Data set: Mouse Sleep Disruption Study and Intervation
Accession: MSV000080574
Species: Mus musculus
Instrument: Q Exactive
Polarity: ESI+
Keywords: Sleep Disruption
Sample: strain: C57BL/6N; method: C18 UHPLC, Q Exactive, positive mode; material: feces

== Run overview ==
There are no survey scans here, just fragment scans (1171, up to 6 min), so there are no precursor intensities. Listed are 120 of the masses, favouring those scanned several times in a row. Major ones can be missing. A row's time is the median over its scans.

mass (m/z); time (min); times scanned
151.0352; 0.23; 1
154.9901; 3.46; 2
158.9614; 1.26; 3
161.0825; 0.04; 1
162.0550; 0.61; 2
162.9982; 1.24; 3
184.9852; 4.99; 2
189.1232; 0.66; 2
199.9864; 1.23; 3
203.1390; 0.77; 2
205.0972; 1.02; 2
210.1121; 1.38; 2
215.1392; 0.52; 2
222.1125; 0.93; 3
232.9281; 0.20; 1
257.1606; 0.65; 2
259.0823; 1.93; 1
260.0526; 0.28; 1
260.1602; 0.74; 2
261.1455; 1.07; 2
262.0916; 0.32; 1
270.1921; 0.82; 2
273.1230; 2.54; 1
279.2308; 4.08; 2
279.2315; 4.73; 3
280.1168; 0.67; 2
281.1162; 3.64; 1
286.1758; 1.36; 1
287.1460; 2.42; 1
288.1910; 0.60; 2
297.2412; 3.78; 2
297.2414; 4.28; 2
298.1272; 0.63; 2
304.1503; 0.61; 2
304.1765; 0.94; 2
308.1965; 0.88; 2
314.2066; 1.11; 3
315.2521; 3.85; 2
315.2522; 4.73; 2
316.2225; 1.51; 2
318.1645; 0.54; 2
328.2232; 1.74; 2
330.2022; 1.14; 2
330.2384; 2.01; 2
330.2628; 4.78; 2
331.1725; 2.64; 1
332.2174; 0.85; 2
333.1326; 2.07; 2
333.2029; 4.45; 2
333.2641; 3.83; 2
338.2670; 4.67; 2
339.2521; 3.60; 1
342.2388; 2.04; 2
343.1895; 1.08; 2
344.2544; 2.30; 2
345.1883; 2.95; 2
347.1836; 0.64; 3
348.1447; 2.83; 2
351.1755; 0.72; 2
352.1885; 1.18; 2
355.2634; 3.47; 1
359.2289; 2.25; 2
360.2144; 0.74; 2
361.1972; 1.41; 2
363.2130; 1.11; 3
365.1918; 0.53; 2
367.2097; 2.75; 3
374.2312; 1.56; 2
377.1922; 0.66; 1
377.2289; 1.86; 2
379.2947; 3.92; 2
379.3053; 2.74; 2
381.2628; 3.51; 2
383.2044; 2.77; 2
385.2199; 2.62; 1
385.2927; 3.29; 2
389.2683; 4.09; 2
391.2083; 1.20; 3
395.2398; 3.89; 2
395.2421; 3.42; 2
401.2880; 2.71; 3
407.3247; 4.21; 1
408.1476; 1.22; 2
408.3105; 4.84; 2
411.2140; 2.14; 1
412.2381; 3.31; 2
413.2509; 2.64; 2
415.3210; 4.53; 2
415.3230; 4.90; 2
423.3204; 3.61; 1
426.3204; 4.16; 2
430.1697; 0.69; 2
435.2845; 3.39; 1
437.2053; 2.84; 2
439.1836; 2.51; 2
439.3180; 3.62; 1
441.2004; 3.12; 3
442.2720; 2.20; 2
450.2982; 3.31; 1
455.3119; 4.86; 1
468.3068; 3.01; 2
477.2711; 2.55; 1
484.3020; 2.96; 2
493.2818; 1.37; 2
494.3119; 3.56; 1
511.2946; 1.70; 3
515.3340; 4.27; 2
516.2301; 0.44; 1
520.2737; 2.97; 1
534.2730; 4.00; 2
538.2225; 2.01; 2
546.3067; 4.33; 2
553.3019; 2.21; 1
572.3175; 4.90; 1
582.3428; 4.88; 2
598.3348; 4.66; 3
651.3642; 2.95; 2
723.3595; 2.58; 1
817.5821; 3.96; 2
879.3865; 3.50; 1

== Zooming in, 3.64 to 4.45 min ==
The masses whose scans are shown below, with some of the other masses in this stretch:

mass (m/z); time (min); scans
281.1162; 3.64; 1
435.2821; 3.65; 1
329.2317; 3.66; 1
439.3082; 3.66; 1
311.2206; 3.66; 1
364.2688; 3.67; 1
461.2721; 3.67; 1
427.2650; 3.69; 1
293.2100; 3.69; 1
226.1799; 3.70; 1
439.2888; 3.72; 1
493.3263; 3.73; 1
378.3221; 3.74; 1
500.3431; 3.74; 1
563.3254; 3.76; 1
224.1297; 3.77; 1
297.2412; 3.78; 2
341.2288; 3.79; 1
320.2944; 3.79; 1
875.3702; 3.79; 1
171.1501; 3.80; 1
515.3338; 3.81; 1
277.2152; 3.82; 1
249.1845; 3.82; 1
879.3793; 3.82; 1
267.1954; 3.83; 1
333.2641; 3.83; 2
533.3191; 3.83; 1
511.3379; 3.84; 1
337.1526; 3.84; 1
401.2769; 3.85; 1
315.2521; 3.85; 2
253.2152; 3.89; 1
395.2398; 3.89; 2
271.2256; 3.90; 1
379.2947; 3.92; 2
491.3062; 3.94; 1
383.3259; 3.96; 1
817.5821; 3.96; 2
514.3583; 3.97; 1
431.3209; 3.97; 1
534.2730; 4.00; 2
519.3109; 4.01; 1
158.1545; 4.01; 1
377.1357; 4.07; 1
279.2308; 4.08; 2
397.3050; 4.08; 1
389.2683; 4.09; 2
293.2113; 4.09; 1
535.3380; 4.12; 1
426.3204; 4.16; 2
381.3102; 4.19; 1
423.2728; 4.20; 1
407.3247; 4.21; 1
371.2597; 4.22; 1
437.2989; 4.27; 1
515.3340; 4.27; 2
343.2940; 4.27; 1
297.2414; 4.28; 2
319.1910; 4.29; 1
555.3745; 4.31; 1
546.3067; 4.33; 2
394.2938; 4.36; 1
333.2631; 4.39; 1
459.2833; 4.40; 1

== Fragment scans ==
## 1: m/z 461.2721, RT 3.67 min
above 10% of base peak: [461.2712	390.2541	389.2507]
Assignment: [M+Na]+ of C21H42O9; a weak lead is CCCCCCOCCOCCOCCOCCOCCOCCOCCC(=O)O or something close to it. (p = 0.51).
Chance of each structure for C21H42O9 [M+Na]+: 38% CCCCCCOCCOCCOCCOCCOCCOCCOCCC(=O)O | 17% CC(O)COC(C)COC(C)COC(C)COC(C)COC(C)COCCC(=O)O | 3% CC(O)COC(C)COC(C)COC(C)COC(C)COC(C)COC(C)C(=O)O (in silico) | 42% other

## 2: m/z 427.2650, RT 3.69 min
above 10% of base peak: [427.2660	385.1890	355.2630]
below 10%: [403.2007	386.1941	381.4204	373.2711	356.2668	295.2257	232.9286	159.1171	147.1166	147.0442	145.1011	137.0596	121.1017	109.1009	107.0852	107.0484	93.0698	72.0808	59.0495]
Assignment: Precursor loses C5H8O4 to 295.2257. Small ions: 159.1171 C12H15+, 147.1166 C11H15+, 145.1011 C11H13+, 121.1017 C9H13+, 109.1009 C8H13+, 107.0852 C8H11+, 93.0698 C7H9+, 72.0808 C4H10N+, 59.0495 C3H7O+.

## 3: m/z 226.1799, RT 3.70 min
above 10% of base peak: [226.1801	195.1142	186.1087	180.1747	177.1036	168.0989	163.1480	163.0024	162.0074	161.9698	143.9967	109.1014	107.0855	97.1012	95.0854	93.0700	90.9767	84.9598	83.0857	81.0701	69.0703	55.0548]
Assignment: Ion formula probably C13H24NO2+. Some main peaks are unassigned, so the spectrum may be mixed.

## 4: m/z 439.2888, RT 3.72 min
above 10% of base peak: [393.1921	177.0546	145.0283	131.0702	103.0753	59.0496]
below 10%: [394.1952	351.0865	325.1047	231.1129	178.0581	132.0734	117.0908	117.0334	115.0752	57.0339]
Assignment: Elutes with scan 1, and the two masses fit one molecule, C21H42O9, as [M+Na]+ there and [M+H]+ here. So this ion is probably C21H43O9+.
Assigned peaks: 177.0546: C10H9O3+ | 145.0283: C9H5O2+ | 131.0702: C6H11O3+ | 117.0908: C6H13O2+ | 115.0752: C6H11O2+ | 103.0753: C5H11O2+ | 59.0496: C3H7O+ | 57.0339: C3H5O+
Chance of each structure for C21H42O9 [M+H]+: 15% CC(O)COC(C)COC(C)COC(C)COC(C)COC(C)COC(C)C(=O)O (in silico) | 9% CC(O)COC(C)COC(C)COC(C)COC(C)COC(C)COCCC(=O)O | 76% other

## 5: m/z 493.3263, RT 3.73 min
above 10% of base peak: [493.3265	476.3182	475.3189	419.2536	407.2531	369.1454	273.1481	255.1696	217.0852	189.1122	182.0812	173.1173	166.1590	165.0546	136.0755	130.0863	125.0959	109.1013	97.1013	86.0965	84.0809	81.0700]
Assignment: C27H45N2O6+; most likely C27H44N2O6 as [M+H]+. No structure assigned. (p = 0.76).
Assigned peaks: 493.3265: C27H45N2O6+ (precursor) | 475.3189: C27H43N2O5+ loss of H2O | 419.2536: C23H35N2O5+ loss of C4H10O | 407.2531: C22H35N2O5+ loss of C5H10O | 273.1481: C17H21O3+ | 255.1696: C13H23N2O3+ | 217.0852: C13H13O3+ | 189.1122: C9H17O4+ | 182.0812: C9H12NO3+ | 173.1173: C9H17O3+ | 166.1590: C11H20N+ | 165.0546: C9H9O3+ | 136.0755: C8H10NO+ | 130.0863: C6H12NO2+ | 125.0959: C8H13O+ | 109.1013: C8H13+ | 97.1013: C7H13+ | 86.0965: C5H12N+ | 84.0809: C5H10N+ | 81.0700: C6H9+

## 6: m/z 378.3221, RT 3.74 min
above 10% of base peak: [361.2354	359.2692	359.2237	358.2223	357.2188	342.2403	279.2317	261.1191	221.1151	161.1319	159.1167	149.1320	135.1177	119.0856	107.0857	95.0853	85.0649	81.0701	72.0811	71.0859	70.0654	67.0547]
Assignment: Ion formula probably C20H44NO5+. A better scan would help confirm this. (p = 0.76).
Assigned peaks: 279.2317: C18H31O2+ | 161.1319: C12H17+ | 159.1167: C12H15+ | 149.1320: C11H17+ | 135.1177: C10H15+ | 119.0856: C9H11+ | 107.0857: C8H11+ | 95.0853: C7H11+ | 85.0649: C5H9O+ | 81.0701: C6H9+ | 71.0859: C5H11+ | 67.0547: C5H7+

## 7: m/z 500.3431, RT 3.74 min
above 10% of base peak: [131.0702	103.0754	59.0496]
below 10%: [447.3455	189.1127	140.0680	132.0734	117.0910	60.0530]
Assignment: C23H50NO10+; most likely C23H46O10 as [M+NH4]+. No structure assigned. (p = 0.79).
Assigned peaks: 189.1127: C9H17O4+ | 131.0702: C6H11O3+ | 117.0910: C6H13O2+ | 103.0754: C5H11O2+ | 59.0496: C3H7O+

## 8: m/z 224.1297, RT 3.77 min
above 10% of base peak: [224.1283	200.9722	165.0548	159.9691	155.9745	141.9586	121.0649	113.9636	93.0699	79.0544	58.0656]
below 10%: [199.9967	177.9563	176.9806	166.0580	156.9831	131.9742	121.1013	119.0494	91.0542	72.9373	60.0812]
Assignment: Ion formula probably C12H18NO3+. A better scan would help confirm this. (p = 0.85).
Assigned peaks: 224.1283: C12H18NO3+ (precursor) | 165.0548: C9H9O3+ loss of C3H9N | 121.1013: C9H13+ | 121.0649: C8H9O+ | 119.0494: C8H7O+ | 93.0699: C7H9+ | 91.0542: C7H7+ | 79.0544: C6H7+ | 60.0812: C3H10N+ | 58.0656: C3H8N+

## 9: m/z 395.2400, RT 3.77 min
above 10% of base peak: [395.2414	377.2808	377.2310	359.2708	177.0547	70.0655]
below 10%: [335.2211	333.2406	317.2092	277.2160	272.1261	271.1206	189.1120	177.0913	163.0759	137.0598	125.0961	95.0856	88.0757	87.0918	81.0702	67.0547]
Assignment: Precursor loses H2O to 377.2310, C2H4O2 to 335.2211. Small ions: 95.0856 C7H11+, 88.0757 C4H10NO+, 87.0918 C4H11N2+, 81.0702 C6H9+, 70.0655 C4H8N+, 67.0547 C5H7+. Possible markers: 70.0655 (proline immonium).

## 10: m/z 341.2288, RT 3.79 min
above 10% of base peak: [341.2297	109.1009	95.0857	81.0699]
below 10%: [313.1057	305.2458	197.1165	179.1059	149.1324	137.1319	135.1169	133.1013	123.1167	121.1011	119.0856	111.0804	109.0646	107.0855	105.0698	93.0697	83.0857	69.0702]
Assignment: Ion formula probably C19H33O5+. A better scan would help confirm this. (p = 0.89).
Assigned peaks: 341.2297: C19H33O5+ (precursor) | 197.1165: C11H17O3+ | 179.1059: C11H15O2+ | 149.1324: C11H17+ | 137.1319: C10H17+ | 135.1169: C10H15+ | 133.1013: C10H13+ | 123.1167: C9H15+ | 121.1011: C9H13+ | 119.0856: C9H11+ | 111.0804: C7H11O+ | 109.1009: C8H13+ | 109.0646: C7H9O+ | 107.0855: C8H11+ | 105.0698: C8H9+ | 95.0857: C7H11+ | 93.0697: C7H9+ | 83.0857: C6H11+ | 81.0699: C6H9+ | 69.0702: C5H9+

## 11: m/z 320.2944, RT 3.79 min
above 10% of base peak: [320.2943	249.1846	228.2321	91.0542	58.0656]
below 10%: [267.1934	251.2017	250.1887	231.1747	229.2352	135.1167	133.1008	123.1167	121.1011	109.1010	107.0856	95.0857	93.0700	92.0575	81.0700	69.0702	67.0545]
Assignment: C21H38NO+; most likely C21H38NO as [M]+. No structure assigned. (p = 0.89).
Assigned peaks: 320.2943: C21H38NO+ (precursor) | 228.2321: C14H30NO+ loss of C7H8 | 135.1167: C10H15+ | 133.1008: C10H13+ | 123.1167: C9H15+ | 121.1011: C9H13+ | 109.1010: C8H13+ | 107.0856: C8H11+ | 95.0857: C7H11+ | 93.0700: C7H9+ | 91.0542: C7H7+ | 81.0700: C6H9+ | 58.0656: C3H8N+
Chance of each structure for C21H38NO [M]+: 49% benzyl-(12-hydroxydodecyl)-dimethylazanium, C[N+](C)(CCCCCCCCCCCCO)Cc1ccccc1 | 8% benzyl-(11-hydroxydodecyl)-dimethylazanium, CC(O)CCCCCCCCCC[N+](C)(C)Cc1ccccc1 | 5% benzyl-(2-hydroxydodecyl)-dimethylazanium, CCCCCCCCCCC(O)C[N+](C)(C)Cc1ccccc1 | 38% other

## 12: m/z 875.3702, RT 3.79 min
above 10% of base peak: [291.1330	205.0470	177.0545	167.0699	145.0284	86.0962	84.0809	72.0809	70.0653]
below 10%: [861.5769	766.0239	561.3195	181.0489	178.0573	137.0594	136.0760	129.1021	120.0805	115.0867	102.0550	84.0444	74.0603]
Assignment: Small ions: 120.0805 C8H10N+, 86.0962 C5H12N+, 84.0809 C5H10N+, 72.0809 C4H10N+, 70.0653 C4H8N+. Possible markers: 86.0962 (leucine or isoleucine immonium), 70.0653 (proline immonium).

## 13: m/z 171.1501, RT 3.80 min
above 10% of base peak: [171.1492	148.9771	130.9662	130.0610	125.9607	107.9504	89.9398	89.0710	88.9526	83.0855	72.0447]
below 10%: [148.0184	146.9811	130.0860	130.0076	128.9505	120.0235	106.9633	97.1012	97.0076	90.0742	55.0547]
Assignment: [M+H]+ of C9H18N2O, probably 3-Cyclohexyl-1,1-dimethylurea, CN(C)C(=O)NC1CCCCC1.

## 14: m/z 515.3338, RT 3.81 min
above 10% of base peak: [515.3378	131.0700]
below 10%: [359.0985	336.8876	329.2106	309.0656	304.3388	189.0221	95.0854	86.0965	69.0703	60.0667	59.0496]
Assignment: Small ions: 95.0854 C7H11+, 86.0965 C5H12N+, 69.0703 C5H9+, 59.0496 C3H7O+. Possible markers: 86.0965 (leucine or isoleucine immonium).

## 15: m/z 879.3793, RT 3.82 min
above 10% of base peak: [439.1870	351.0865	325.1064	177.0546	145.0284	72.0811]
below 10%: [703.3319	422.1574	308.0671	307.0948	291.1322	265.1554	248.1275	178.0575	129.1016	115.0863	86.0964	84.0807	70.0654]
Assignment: C48H55N4O12+; most likely C48H54N4O12 as [M+H]+. No structure assigned. (p = 0.88).
Assigned peaks: 308.0671: C16H10N3O4+ | 265.1554: C14H21N2O3+ | 177.0546: C10H9O3+ | 145.0284: C9H5O2+ | 115.0863: C5H11N2O+ | 86.0964: C5H12N+ | 72.0811: C4H10N+ | 70.0654: C4H8N+

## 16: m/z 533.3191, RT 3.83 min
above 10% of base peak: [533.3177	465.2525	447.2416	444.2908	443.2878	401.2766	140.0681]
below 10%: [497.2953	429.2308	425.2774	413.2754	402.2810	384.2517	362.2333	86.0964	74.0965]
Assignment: Ion formula probably C27H46N2NaO7+. Another ion of the same compound would help confirm this. (p = 0.71).
Assigned peaks: 533.3177: C27H46N2NaO7+ (precursor) | 413.2754: C23H38N2NaO3+ | 401.2766: C22H38N2NaO3+ | 362.2333: C21H32NO4+ | 140.0681: C5H11NNaO2+

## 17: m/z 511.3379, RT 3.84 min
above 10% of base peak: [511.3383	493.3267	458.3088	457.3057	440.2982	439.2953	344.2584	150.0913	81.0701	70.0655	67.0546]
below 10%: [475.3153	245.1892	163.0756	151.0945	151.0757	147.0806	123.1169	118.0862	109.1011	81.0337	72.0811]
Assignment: C27H47N2O7+; most likely C27H46N2O7 as [M+H]+. No structure assigned. A better scan would help confirm this. (p = 0.72).
Assigned peaks: 511.3383: C27H47N2O7+ (precursor) | 493.3267: C27H45N2O6+ loss of H2O | 475.3153: C27H43N2O5+ loss of 2 H2O | 457.3057: C27H41N2O4+ loss of 3 H2O | 439.2953: C27H39N2O3+ | 344.2584: C22H34NO2+ | 245.1892: C17H25O+ | 163.0756: C10H11O2+ | 151.0757: C9H11O2+ | 150.0913: C9H12NO+ | 147.0806: C10H11O+ | 123.1169: C9H15+ | 118.0862: C5H12NO2+ | 109.1011: C8H13+ | 81.0701: C6H9+ | 81.0337: C5H5O+ | 72.0811: C4H10N+ | 70.0655: C4H8N+ | 67.0546: C5H7+

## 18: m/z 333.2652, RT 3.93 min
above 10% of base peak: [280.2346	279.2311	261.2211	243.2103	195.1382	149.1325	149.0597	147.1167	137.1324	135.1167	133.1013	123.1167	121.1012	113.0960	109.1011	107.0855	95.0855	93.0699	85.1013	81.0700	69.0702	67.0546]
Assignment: Ranked ion formulas (unconfirmed): C18H37O5+ 0.19. Small ions: 133.1013 C10H13+, 123.1167 C9H15+, 121.1012 C9H13+, 109.1011 C8H13+, 107.0855 C8H11+, 95.0855 C7H11+, 93.0699 C7H9+, 85.1013 C6H13+, 81.0700 C6H9+, 69.0702 C5H9+, 67.0546 C5H7+.

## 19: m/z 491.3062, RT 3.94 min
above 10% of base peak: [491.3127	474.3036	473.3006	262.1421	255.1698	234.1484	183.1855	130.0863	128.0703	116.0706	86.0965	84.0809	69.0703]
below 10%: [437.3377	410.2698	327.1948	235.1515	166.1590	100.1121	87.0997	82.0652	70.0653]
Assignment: Small ions: 166.1590 C11H20N+, 116.0706 C5H10NO2+, 100.1121 C6H14N+, 86.0965 C5H12N+, 84.0809 C5H10N+, 82.0652 C5H8N+, 70.0653 C4H8N+, 69.0703 C5H9+. Possible markers: 86.0965 (leucine or isoleucine immonium), 84.0809 (lysine or pipecolate immonium).

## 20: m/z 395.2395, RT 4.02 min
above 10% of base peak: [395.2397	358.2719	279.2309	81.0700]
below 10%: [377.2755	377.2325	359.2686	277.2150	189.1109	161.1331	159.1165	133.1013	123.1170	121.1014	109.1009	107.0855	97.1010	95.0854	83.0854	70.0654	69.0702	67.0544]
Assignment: Small ions: 161.1331 C12H17+, 159.1165 C12H15+, 133.1013 C10H13+, 123.1170 C9H15+, 121.1014 C9H13+, 109.1009 C8H13+, 107.0855 C8H11+, 97.1010 C7H13+, 95.0854 C7H11+, 83.0854 C6H11+, 81.0700 C6H9+, 70.0654 C4H8N+, 69.0702 C5H9+, 67.0544 C5H7+. Possible markers: 70.0654 (proline immonium).

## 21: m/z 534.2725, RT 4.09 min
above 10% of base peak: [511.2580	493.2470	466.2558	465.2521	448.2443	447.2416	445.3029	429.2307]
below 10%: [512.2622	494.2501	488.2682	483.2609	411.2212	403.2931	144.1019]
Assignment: Ranked ion formulas (unconfirmed): C29H41KN3O4+ 0.66; C25H44NO9S+ 0.28. Top candidate: [M+K]+ of C29H41N3O4. If C29H41KN3O4+: fragment formulas: 493.2470 C27H38KN2O4+, 465.2521 C26H38KN2O3+, 447.2416 C26H36KN2O2+, 429.2307 C26H34KN2O+, 411.2212 C26H32KN2+, 403.2931 C24H39N2O3+, 144.1019 C7H14NO2+.

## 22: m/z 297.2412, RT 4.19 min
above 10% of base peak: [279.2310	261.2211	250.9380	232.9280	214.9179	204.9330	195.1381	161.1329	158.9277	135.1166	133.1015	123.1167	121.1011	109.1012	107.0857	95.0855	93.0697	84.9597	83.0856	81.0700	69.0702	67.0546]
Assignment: Ion formula C18H33O3+; adduct and structure open. (p = 1.00).
Assigned peaks: 279.2310: C18H31O2+ loss of H2O | 261.2211: C18H29O+ loss of 2 H2O | 195.1381: C12H19O2+ | 161.1329: C12H17+ | 135.1166: C10H15+ | 133.1015: C10H13+ | 123.1167: C9H15+ | 121.1011: C9H13+ | 109.1012: C8H13+ | 107.0857: C8H11+ | 95.0855: C7H11+ | 93.0697: C7H9+ | 83.0856: C6H11+ | 81.0700: C6H9+ | 69.0702: C5H9+ | 67.0546: C5H7+

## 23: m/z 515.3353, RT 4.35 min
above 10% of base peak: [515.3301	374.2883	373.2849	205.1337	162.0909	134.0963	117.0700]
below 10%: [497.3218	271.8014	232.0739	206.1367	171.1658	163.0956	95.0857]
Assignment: Ion formula probably C29H48NaO6+. A better scan would help confirm this.

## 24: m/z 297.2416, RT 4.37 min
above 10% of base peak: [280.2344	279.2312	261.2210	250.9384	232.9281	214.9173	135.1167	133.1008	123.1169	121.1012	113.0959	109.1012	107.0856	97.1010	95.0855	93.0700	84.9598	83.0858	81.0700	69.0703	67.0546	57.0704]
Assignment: Ion formula C18H33O3+; adduct and structure open. (p = 1.00).
Assigned peaks: 279.2312: C18H31O2+ loss of H2O | 261.2210: C18H29O+ loss of 2 H2O | 135.1167: C10H15+ | 133.1008: C10H13+ | 123.1169: C9H15+ | 121.1012: C9H13+ | 113.0959: C7H13O+ | 109.1012: C8H13+ | 107.0856: C8H11+ | 97.1010: C7H13+ | 95.0855: C7H11+ | 93.0700: C7H9+ | 83.0858: C6H11+ | 81.0700: C6H9+ | 69.0703: C5H9+ | 67.0546: C5H7+ | 57.0704: C4H9+

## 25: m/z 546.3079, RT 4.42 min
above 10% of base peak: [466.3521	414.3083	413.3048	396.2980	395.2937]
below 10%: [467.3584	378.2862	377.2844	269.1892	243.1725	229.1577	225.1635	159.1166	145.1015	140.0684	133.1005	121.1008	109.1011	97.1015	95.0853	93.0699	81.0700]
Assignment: Ion formula C27H48NO8S+; adduct and structure open. A better scan would help confirm this. (p = 0.95).
Assigned peaks: 466.3521: C27H48NO5+ loss of SO3 | 413.3048: C24H45O3S+ | 377.2844: C24H41OS+ | 269.1892: C19H25O+

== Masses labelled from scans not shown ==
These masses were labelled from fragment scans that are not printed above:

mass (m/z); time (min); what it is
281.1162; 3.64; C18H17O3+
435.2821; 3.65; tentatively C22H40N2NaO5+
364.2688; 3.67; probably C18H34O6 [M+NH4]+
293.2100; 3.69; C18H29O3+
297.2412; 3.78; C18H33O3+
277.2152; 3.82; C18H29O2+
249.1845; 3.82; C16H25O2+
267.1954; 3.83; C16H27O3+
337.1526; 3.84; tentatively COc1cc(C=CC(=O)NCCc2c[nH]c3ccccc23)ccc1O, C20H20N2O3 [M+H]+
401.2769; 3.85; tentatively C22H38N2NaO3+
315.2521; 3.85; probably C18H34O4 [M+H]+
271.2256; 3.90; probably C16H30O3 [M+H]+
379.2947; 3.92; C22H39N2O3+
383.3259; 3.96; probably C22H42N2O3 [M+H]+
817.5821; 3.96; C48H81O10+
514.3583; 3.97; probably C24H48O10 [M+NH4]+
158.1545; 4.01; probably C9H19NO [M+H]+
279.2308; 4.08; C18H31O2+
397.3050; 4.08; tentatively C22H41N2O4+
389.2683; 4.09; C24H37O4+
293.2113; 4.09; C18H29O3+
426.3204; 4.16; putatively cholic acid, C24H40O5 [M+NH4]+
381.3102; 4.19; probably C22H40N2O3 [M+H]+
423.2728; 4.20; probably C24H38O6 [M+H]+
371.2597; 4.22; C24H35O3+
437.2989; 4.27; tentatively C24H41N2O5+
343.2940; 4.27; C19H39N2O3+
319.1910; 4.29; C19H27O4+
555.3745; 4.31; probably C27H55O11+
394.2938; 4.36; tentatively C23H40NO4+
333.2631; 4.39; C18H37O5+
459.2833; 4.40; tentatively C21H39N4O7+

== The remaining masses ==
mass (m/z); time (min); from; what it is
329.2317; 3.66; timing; probably [M+H-H2O]+ of the molecule that gives 364.2688 (C18H34O6)
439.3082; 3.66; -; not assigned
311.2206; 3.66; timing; probably [M+H-2H2O]+ of the molecule that gives 364.2688 (C18H34O6)
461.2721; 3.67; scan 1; tentatively CCCCCCOCCOCCOCCOCCOCCOCCOCCC(=O)O or an isomer, C21H42O9 [M+Na]+, usually a lab contaminant
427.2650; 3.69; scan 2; not assigned
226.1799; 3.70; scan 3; tentatively C13H24NO2+ (the spectrum may be mixed)
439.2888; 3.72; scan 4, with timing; probably [M+H]+ of the molecule that gives 461.2721 (tentatively CCCCCCOCCOCCOCCOCCOCCOCCOCCC(=O)O or an isomer), usually a lab contaminant
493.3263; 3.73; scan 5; probably C27H44N2O6 [M+H]+
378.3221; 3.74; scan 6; tentatively C20H44NO5+
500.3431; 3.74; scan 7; probably C23H46O10 [M+NH4]+
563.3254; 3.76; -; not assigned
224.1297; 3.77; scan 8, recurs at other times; tentatively C12H18NO3+ (perhaps background, or a peak's tail)
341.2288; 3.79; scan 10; tentatively C19H33O5+
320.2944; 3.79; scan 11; probably C21H38NO [M]+
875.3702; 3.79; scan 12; not assigned
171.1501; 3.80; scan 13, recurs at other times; likely 3-Cyclohexyl-1,1-dimethylurea, C9H18N2O [M+H]+ (perhaps background, or a peak's tail)
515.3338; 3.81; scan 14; not assigned
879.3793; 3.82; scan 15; probably C48H54N4O12 [M+H]+
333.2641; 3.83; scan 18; not assigned
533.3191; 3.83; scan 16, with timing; probably [M+Na]+ of the molecule that gives 511.3379 (C27H46N2O7)
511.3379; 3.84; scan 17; probably C27H46N2O7 [M+H]+
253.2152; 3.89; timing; probably [M+H-H2O]+ of the molecule that gives 271.2256 (C16H30O3)
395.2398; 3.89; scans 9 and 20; not assigned
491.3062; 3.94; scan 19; not assigned
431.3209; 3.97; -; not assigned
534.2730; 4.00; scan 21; not assigned
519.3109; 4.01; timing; probably [M+Na]+ of the molecule that gives 514.3583 (C24H48O10)
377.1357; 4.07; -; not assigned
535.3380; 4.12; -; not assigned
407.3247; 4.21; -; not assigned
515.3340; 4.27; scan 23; tentatively C29H48NaO6+
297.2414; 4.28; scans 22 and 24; C18H33O3+
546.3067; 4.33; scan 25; probably C27H48NO8S+

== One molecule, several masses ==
- At 3.67 min, 3 masses probably come from one molecule, C18H34O6: 364.2688 [M+NH4]+, 329.2317 [M+H-H2O]+ and 311.2206 [M+H-2H2O]+.
- At 3.67 min, 2 masses probably come from one molecule, tentatively CCCCCCOCCOCCOCCOCCOCCOCCOCCC(=O)O or an isomer (C21H42O9), usually a lab contaminant: 461.2721 [M+Na]+ and 439.2888 [M+H]+.
- At 3.84 min, 2 masses probably come from one molecule, C27H46N2O7: 511.3379 [M+H]+ and 533.3191 [M+Na]+.
- At 3.90 min, 2 masses probably come from one molecule, C16H30O3: 271.2256 [M+H]+ and 253.2152 [M+H-H2O]+.
- At 3.97 min, 2 masses probably come from one molecule, C24H48O10: 514.3583 [M+NH4]+ and 519.3109 [M+Na]+.